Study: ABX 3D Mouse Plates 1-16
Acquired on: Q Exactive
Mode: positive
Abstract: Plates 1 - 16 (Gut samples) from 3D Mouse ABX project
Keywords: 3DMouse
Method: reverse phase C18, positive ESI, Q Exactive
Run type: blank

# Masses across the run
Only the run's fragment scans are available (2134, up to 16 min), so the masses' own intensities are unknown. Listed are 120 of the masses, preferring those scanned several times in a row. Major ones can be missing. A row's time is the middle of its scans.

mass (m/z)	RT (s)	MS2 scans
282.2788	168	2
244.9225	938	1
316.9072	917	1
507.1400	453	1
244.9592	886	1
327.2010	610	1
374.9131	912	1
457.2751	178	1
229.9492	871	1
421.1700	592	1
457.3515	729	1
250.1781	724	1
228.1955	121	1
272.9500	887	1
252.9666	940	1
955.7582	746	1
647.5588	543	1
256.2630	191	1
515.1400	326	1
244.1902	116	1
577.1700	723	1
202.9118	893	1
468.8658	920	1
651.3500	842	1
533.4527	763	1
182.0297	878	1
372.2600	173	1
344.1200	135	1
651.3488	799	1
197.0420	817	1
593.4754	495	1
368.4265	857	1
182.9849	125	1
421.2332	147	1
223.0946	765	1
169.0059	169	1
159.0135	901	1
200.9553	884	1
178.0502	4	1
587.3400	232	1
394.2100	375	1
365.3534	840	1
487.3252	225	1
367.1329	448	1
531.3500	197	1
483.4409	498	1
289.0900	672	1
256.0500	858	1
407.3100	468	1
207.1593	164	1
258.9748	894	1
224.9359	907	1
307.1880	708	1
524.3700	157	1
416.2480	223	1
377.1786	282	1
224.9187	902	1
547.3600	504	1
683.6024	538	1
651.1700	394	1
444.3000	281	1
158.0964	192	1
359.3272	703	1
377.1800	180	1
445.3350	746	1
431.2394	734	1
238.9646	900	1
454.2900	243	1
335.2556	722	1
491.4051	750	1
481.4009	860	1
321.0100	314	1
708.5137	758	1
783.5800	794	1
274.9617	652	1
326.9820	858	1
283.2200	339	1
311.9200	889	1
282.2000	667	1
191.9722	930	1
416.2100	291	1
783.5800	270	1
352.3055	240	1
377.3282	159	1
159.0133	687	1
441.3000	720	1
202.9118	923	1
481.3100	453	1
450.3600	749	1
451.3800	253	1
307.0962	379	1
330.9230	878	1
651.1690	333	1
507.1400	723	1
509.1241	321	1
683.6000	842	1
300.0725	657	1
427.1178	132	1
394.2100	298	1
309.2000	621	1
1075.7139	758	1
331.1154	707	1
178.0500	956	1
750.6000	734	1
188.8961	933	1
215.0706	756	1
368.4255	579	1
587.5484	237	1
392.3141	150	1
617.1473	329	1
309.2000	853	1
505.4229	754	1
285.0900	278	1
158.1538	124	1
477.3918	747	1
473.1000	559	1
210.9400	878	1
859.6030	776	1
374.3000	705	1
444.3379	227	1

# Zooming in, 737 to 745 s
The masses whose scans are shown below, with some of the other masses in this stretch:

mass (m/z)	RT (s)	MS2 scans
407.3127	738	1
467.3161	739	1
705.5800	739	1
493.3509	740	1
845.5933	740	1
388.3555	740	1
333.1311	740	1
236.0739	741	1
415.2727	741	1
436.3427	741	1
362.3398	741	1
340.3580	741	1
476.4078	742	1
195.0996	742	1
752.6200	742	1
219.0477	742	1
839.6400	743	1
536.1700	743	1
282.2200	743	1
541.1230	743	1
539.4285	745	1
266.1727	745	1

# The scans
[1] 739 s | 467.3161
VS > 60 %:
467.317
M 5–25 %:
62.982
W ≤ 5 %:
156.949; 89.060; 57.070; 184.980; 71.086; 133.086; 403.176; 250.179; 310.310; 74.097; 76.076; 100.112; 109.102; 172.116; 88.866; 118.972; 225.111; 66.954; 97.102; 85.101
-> By mass alone: 89.060 C4H9O2+, 76.076 C3H10NO+, 74.097 C4H12N+, 71.086 C5H11+, 57.070 C4H9+. Often a marker: 89.060 (polyethylene glycol unit); isomers are possible.

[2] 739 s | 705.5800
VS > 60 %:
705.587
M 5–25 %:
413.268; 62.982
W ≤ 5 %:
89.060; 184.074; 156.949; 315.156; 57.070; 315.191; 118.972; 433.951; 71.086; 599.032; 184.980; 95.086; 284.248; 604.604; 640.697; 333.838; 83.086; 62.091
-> By mass alone: 95.086 C7H11+, 89.060 C4H9O2+, 83.086 C6H11+, 71.086 C5H11+, 57.070 C4H9+. Often a marker: 89.060 (polyethylene glycol unit); isomers are possible.

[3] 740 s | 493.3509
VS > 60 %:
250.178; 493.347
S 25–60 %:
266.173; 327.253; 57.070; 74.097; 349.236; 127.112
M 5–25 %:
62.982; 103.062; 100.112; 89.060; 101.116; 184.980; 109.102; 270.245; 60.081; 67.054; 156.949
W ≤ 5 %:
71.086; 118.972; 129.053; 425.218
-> By mass alone: 109.102 C8H13+, 100.112 C6H14N+, 89.060 C4H9O2+, 74.097 C4H12N+, 57.070 C4H9+.

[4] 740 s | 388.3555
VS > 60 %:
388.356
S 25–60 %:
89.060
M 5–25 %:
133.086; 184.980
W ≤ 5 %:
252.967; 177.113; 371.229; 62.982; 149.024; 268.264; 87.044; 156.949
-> By mass alone: 89.060 C4H9O2+, 87.044 C4H7O2+. Often a marker: 89.060 (polyethylene glycol unit); isomers are possible.

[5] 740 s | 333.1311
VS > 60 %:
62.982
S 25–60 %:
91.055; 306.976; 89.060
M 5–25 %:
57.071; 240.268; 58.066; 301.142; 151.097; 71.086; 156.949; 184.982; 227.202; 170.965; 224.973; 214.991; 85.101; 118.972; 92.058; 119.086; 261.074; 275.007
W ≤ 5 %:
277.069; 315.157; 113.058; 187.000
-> By mass alone: 91.055 C7H7+, 89.060 C4H9O2+, 71.086 C5H11+, 58.066 C3H8N+, 57.071 C4H9+. Often a marker: 91.055 (benzyl or tropylium), 89.060 (polyethylene glycol unit); isomers are possible.

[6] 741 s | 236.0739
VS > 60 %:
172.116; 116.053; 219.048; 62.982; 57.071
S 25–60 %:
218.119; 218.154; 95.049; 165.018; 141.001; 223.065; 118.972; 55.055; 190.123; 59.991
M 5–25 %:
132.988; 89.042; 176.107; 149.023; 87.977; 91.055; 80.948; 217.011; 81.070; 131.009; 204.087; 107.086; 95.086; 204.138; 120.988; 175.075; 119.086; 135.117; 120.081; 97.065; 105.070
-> Neutral losses: NH3 to 219.048. Assigned ions: 219.048 C12H11O2S+, 116.053 C5H10NS+. Tentative composition C12H14NO2S+.

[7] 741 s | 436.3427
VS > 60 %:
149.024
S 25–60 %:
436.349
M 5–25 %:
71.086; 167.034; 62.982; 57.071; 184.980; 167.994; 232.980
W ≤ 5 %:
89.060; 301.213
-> By mass alone: 71.086 C5H11+, 57.071 C4H9+.

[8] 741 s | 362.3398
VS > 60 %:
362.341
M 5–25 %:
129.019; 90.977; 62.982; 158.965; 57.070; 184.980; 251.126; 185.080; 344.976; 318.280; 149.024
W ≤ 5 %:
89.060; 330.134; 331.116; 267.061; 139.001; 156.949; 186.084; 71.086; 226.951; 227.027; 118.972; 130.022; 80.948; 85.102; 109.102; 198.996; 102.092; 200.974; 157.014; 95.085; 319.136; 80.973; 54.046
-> Composition C22H45NNaO+; not identified further. This ion alone may not settle the call.

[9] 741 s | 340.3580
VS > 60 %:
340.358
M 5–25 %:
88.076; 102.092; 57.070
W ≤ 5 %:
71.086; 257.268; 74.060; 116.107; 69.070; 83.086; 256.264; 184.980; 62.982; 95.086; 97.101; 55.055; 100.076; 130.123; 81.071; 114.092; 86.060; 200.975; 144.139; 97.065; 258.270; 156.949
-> Peaks explained: 116.107 C6H14NO+, 102.092 C5H12NO+, 88.076 C4H10NO+, 74.060 C3H8NO+, 71.086 C5H11+, 57.070 C4H9+. [M+H]+ of C22H45NO; a weak lead is Docosanamide, CCCCCCCCCCCCCCCCCCCCCC(N)=O or something close to it. (p = 0.63)

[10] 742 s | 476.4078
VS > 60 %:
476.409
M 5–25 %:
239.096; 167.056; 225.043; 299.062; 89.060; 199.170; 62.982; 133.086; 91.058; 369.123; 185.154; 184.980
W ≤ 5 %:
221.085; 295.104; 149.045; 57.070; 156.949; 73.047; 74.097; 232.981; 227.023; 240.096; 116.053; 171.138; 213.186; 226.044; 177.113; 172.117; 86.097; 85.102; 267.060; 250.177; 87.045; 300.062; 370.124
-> By mass alone: 89.060 C4H9O2+, 86.097 C5H12N+, 85.102 C6H13+, 74.097 C4H12N+, 57.070 C4H9+. Often a marker: 89.060 (polyethylene glycol unit); isomers are possible.

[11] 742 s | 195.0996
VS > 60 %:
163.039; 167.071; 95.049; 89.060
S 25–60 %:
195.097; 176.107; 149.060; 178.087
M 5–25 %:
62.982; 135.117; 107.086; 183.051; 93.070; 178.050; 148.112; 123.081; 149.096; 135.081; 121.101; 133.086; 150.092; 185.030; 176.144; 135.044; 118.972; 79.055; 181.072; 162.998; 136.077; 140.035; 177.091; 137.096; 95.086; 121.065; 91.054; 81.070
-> Tentative composition C9H16NaO3+. This spectrum alone may not be enough to confirm it.

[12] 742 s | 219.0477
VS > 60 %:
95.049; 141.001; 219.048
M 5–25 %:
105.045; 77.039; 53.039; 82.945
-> Neutral losses: C6H6 to 141.001. Assigned ions: 141.001 C6H5O2S+, 95.049 C6H7O+, 77.039 C6H5+, 53.039 C4H5+. Likely Diphenylsulfone, O=S(=O)(c1ccccc1)c1ccccc1 (C12H10O2S, [M+H]+). (p = 0.90). Class: Benzene and substituted derivatives.
Ranked candidates for C12H10O2S [M+H]+:
Diphenylsulfone, O=S(=O)(c1ccccc1)c1ccccc1 90%
something else 10%

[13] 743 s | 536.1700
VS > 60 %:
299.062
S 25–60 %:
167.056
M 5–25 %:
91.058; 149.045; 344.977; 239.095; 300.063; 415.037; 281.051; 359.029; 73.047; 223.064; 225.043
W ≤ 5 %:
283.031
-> Reads as siloxane background ion. (p = 0.95)

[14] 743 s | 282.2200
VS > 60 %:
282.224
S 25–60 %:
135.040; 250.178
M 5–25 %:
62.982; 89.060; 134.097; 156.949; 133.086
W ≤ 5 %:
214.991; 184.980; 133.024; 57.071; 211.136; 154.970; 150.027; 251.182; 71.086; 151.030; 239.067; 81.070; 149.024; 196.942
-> By mass alone: 134.097 C9H12N+, 71.086 C5H11+, 57.071 C4H9+.

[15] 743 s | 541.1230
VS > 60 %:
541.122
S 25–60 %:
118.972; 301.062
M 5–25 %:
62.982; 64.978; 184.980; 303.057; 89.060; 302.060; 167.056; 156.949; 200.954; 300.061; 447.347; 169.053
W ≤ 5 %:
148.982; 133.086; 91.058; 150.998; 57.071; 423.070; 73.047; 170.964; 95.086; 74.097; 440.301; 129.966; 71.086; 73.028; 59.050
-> By mass alone: 133.086 C6H13O3+, 95.086 C7H11+, 89.060 C4H9O2+, 74.097 C4H12N+, 57.071 C4H9+. Often a marker: 89.060 (polyethylene glycol unit); isomers are possible.

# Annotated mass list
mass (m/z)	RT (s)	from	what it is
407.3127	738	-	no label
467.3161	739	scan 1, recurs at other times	no label (perhaps background, or a peak's tail)
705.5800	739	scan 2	no label
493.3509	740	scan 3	no label
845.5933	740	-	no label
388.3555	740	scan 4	no label
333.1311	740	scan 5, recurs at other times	no label (perhaps background, or a peak's tail)
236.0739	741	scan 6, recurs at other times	tentatively C12H14NO2S+ (perhaps background, or a peak's tail)
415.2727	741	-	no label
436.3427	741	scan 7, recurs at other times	no label (perhaps background, or a peak's tail)
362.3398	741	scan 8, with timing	probably [M+Na]+ of the molecule that gives 340.3580 (tentatively Docosanamide or an isomer), usually a lab contaminant
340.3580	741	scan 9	tentatively Docosanamide or an isomer, C22H45NO [M+H]+, usually a lab contaminant
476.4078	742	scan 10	no label
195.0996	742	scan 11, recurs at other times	tentatively C9H16NaO3+ (perhaps background, or a peak's tail)
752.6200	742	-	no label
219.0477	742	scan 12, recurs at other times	likely Diphenylsulfone, C12H10O2S [M+H]+, usually a lab contaminant (perhaps background, or a peak's tail)
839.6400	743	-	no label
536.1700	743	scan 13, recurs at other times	probably a siloxane background ion (perhaps background, or a peak's tail)
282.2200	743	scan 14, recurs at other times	no label (perhaps background, or a peak's tail)
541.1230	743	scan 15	no label
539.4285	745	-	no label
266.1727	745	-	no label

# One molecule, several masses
- At 741 s, 2 masses probably come from one molecule, tentatively Docosanamide or an isomer (C22H45NO), usually a lab contaminant: 340.3580 [M+H]+ and 362.3398 [M+Na]+.